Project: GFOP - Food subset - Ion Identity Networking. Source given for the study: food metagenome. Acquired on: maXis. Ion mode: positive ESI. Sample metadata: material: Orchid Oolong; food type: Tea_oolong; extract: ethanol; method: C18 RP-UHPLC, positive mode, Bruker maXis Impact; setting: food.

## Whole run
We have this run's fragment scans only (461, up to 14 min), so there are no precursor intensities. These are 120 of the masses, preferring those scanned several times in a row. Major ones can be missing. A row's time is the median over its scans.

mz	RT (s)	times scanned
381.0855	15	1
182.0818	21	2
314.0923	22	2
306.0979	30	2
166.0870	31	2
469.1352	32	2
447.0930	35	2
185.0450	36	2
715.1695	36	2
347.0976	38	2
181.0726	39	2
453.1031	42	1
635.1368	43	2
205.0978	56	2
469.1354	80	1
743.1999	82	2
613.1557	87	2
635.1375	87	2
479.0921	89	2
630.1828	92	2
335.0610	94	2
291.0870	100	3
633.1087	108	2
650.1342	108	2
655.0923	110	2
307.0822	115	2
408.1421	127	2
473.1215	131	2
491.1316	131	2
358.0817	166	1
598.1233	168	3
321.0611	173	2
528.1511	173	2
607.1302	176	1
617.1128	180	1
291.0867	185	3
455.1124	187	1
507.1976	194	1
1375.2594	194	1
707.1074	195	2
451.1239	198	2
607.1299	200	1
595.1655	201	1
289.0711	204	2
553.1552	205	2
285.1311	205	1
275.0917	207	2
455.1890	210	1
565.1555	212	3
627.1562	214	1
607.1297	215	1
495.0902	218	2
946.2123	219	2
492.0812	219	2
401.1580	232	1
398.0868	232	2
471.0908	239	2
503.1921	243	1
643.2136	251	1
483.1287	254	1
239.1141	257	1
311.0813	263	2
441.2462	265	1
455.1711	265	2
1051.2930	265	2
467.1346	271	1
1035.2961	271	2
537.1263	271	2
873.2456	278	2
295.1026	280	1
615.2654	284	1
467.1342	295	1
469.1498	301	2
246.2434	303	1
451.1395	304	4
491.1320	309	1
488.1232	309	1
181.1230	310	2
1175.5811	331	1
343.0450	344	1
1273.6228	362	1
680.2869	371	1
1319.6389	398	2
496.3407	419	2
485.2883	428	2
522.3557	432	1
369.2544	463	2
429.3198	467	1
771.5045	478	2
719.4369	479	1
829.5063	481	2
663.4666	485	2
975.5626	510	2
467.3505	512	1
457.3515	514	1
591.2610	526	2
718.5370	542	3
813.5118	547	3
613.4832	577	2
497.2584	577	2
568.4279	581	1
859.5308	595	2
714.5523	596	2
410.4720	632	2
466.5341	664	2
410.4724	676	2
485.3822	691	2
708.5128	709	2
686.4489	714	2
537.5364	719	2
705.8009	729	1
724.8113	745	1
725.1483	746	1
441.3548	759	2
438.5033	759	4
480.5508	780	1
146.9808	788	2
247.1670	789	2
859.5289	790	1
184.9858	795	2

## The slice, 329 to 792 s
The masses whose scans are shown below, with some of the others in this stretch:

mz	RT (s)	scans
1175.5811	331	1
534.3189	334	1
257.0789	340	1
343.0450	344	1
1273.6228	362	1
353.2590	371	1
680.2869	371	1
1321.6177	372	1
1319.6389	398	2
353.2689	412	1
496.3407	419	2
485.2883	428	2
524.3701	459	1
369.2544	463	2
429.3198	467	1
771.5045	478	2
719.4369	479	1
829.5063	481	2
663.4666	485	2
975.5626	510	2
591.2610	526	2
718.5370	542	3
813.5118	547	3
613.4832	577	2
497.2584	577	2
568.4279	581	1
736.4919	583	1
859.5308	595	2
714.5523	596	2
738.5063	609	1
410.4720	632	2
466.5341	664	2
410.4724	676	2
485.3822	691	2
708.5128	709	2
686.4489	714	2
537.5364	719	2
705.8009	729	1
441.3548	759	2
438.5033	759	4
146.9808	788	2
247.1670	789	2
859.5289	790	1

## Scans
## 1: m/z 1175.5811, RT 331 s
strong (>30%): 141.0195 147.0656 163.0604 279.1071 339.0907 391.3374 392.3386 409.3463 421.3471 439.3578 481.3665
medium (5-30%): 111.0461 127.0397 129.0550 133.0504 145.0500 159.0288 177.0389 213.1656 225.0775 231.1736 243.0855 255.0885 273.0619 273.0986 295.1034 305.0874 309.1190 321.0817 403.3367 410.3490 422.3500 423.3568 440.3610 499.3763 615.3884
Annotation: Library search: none. Formula: undetermined. Low-mass fragments fit 141.0195 C6H5O4+, 129.0550 C6H9O3+, 127.0397 C6H7O3+.

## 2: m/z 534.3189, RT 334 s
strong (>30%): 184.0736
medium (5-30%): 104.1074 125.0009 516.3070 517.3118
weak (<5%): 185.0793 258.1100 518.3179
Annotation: A weak lead: LPC 18:3;O, C26H48NO8P, [M+H]+. Estimated probability 0.50.

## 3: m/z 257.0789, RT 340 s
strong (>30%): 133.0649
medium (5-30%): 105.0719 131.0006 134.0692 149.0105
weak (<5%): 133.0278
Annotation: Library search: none. Formula: undetermined.

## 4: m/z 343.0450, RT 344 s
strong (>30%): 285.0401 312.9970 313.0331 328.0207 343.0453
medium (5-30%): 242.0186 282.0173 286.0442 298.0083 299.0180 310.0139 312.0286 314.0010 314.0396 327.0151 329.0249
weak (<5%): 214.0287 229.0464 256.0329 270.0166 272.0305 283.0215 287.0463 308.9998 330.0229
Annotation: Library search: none. Tentative formulas, best first: C12H12ClN4O6+ 0.16.

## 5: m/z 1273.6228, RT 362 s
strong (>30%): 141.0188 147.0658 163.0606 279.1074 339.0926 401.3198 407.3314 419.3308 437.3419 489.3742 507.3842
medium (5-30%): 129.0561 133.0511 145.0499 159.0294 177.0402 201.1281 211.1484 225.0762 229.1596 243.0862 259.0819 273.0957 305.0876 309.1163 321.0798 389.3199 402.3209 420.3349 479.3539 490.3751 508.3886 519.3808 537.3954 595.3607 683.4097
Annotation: Tentatively Floratheasaponin H, CC=C(C)C(=O)OC1C(OC(C)=O)C2(CO)C(OC(C)=O)CC3(C)C(=CCC4C5(C)CCC(OC6OC(C(=O)O)C(O)C(OC7OCC(O)C(O)C7OC7OC(C)C(O)C(O)C7O)C6OC6OC(CO)C(O)C(O)C6O)C(C)(C)C5CCC43C)C2CC1(C)C or a related isomer (C62H96O27, [M+H]+). Estimated probability 0.52.

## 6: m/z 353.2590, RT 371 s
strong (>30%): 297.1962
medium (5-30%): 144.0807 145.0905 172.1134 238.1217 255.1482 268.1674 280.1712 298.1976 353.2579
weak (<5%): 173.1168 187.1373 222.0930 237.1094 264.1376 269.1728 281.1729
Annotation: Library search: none. Tentative formulas, best first: C23H33N2O+ 0.55. The first would be C23H32N2O as [M+H]+. Neutral losses: C4H8 to 297.1962. Low-mass fragments fit 172.1134 C12H14N+, 144.0807 C10H10N+.

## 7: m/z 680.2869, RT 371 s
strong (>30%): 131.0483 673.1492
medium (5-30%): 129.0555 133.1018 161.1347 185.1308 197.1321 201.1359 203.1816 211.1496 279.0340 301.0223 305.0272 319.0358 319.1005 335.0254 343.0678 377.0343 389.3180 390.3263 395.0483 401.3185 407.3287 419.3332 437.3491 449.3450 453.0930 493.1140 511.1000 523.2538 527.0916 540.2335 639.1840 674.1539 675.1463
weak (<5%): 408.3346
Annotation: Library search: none. Formula: undetermined. Low-mass fragments fit 133.1018 C10H13+, 129.0555 C6H9O3+.

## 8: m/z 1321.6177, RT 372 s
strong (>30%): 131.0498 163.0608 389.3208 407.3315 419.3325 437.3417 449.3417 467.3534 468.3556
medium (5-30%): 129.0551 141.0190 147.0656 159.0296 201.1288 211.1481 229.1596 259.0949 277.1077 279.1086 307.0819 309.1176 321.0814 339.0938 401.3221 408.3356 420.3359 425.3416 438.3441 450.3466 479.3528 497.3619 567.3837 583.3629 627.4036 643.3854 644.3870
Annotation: Best ion formula, uncertain: C66H97O27+. Estimated probability 0.80.

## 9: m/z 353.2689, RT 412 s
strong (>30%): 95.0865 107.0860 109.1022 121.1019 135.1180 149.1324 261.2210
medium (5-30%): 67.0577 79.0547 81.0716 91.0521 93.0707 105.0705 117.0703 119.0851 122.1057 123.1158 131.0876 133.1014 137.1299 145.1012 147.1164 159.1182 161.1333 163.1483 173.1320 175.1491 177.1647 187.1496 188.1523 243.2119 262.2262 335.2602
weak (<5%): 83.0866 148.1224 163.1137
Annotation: Peaks explained: 261.2210 C18H29O+, 121.1019 C9H13+, 109.1022 C8H13+. The ion is C21H37O4+. Estimated probability 1.00.

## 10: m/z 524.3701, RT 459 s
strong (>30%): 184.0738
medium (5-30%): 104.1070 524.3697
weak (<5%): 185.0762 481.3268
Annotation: Assigned product ions: 184.0738 C5H15NO4P+, 104.1070 C5H14NO+. The ion is C26H55NO7P+. Estimated probability 1.00.

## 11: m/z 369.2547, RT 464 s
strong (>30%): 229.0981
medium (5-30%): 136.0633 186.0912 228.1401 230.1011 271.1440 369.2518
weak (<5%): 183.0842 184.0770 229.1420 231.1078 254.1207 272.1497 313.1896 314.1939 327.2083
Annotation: Likely 1-tert-butyl-3-[4-phenoxy-2,6-di(propan-2-yl)phenyl]urea, CC(C)c1cc(Oc2ccccc2)cc(C(C)C)c1NC(=O)NC(C)(C)C (C23H32N2O2, [M+H]+). Estimated probability 0.75.
Chance of each structure for C23H32N2O2 [M+H]+: 1-tert-butyl-3-[4-phenoxy-2,6-di(propan-2-yl)phenyl]urea, CC(C)c1cc(Oc2ccccc2)cc(C(C)C)c1NC(=O)NC(C)(C)C, p=0.75; not listed, p=0.25

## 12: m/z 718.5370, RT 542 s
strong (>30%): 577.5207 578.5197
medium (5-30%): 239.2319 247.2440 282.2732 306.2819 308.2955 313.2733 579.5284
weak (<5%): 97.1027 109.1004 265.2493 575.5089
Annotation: Lipid: PE 34:1 (C39H76NO8P, [M+H]+). Sum composition; the individual chains are not resolved.

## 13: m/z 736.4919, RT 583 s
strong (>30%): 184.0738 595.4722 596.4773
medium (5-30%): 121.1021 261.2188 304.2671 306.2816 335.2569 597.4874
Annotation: The ion is C41H71NO8P+.

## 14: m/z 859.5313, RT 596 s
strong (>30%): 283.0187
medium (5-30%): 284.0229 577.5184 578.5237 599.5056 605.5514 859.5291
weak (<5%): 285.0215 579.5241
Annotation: Ion C43H81NaO13P+, likely [M+Na]+ of C43H81O13P; structure open. Estimated probability 0.97.

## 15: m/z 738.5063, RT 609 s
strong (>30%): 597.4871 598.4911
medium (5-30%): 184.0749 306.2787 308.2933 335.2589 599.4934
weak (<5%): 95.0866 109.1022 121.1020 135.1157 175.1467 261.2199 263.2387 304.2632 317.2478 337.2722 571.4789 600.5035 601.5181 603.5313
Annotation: Assigned ions: 335.2589 C21H35O3+, 184.0749 C5H15NO4P+. The ion is C41H73NO8P+.

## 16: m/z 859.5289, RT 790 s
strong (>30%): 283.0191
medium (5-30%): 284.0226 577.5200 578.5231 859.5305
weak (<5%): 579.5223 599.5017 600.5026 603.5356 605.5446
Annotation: Ion C43H81NaO13P+, likely [M+Na]+ of C43H81O13P; structure open. Estimated probability 0.97.

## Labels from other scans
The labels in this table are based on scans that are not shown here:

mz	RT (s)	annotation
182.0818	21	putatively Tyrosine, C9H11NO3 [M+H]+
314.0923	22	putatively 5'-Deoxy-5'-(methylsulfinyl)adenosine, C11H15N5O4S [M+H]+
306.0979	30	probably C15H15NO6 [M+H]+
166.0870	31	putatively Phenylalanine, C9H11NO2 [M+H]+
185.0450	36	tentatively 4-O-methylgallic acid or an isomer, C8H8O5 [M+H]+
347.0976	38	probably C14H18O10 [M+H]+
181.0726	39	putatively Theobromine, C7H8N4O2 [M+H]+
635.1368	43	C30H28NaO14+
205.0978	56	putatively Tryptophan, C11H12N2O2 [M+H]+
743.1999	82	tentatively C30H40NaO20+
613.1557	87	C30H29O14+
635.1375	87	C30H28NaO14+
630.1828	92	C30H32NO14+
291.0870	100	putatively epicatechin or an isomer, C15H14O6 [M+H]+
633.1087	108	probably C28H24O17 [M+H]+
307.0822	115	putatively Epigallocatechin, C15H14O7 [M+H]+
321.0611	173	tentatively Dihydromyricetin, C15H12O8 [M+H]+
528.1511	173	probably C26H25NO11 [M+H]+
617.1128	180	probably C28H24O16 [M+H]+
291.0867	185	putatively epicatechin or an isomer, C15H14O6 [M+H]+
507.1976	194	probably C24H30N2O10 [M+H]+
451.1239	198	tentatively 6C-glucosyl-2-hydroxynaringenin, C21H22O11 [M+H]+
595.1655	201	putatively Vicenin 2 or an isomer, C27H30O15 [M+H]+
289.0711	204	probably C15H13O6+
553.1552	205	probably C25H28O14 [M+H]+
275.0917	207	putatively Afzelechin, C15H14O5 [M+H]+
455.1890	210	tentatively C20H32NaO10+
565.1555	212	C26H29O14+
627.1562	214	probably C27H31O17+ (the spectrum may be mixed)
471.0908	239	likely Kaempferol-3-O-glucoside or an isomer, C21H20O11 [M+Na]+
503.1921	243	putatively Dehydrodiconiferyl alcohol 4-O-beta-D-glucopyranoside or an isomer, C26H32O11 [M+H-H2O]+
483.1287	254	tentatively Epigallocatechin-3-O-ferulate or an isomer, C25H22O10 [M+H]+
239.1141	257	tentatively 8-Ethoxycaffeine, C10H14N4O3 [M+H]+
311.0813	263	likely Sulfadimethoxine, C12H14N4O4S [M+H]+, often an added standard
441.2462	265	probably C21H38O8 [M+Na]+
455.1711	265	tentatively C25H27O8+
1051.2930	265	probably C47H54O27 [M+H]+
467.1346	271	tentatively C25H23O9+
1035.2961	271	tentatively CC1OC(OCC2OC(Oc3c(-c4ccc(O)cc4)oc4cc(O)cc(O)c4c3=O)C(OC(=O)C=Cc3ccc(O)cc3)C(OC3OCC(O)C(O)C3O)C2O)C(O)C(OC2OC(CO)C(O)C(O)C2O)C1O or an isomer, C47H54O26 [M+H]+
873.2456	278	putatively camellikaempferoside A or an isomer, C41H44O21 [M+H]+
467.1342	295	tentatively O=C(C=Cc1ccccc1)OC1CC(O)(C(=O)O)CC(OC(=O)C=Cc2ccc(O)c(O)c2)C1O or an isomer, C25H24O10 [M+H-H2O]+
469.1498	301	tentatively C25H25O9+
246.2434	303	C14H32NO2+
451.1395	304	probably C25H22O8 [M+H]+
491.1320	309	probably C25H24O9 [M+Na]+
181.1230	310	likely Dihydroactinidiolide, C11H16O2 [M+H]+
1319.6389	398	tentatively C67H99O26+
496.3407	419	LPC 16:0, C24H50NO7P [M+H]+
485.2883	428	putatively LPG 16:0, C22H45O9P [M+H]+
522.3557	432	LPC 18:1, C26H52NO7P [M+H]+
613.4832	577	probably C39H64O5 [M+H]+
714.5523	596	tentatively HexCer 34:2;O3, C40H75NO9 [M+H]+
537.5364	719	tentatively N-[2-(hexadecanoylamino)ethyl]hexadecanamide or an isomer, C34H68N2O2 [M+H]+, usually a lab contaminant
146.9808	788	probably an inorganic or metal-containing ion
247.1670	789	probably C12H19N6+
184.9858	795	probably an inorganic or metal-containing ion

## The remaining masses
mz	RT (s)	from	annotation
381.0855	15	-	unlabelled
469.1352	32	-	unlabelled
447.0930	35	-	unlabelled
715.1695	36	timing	probably [2M+Na]+ of the molecule that gives 347.0976 (C14H18O10)
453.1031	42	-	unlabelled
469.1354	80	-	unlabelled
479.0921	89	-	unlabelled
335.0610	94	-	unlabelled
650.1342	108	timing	probably [M+NH4]+ of the molecule that gives 633.1087 (C28H24O17)
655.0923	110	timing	probably [M+Na]+ of the molecule that gives 633.1087 (C28H24O17)
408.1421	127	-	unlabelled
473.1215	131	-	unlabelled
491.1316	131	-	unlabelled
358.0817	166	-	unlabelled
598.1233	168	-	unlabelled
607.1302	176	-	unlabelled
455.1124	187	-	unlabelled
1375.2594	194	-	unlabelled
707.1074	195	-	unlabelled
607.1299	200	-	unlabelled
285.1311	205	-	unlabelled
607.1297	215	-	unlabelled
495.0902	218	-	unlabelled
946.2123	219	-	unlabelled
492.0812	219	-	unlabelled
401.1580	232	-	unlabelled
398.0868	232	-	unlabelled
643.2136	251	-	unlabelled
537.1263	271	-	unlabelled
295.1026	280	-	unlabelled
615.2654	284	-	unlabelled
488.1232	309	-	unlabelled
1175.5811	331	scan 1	unlabelled
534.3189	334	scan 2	tentatively LPC 18:3;O, C26H48NO8P [M+H]+
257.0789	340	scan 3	unlabelled
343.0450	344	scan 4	unlabelled
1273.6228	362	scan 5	tentatively Floratheasaponin H or an isomer, C62H96O27 [M+H]+
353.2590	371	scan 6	unlabelled
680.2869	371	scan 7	unlabelled
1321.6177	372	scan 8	tentatively C66H97O27+
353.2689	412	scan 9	C21H37O4+
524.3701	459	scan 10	C26H55NO7P+
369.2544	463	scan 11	likely 1-tert-butyl-3-[4-phenoxy-2,6-di(propan-2-yl)phenyl]urea, C23H32N2O2 [M+H]+
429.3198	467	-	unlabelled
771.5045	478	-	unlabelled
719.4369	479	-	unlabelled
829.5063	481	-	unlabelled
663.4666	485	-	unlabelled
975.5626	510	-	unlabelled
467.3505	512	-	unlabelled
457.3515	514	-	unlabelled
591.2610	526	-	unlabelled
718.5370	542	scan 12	PE 34:1, C39H76NO8P [M+H]+
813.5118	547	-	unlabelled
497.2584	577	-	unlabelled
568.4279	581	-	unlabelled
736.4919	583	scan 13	probably C41H71NO8P+
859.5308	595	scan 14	probably C43H81O13P [M+Na]+
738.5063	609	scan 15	probably C41H73NO8P+
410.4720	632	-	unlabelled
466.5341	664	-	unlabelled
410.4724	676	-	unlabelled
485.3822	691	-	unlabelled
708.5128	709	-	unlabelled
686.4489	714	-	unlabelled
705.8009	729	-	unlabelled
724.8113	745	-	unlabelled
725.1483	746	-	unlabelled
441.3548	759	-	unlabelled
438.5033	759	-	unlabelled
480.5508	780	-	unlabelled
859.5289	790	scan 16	probably C43H81O13P [M+Na]+

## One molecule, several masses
- At 38 s, 2 masses probably come from one molecule, C14H18O10: 347.0976 [M+H]+ and 715.1695 [2M+Na]+.
- At 108 s, 3 masses probably come from one molecule, C28H24O17: 633.1087 [M+H]+, 655.0923 [M+Na]+ and 650.1342 [M+NH4]+.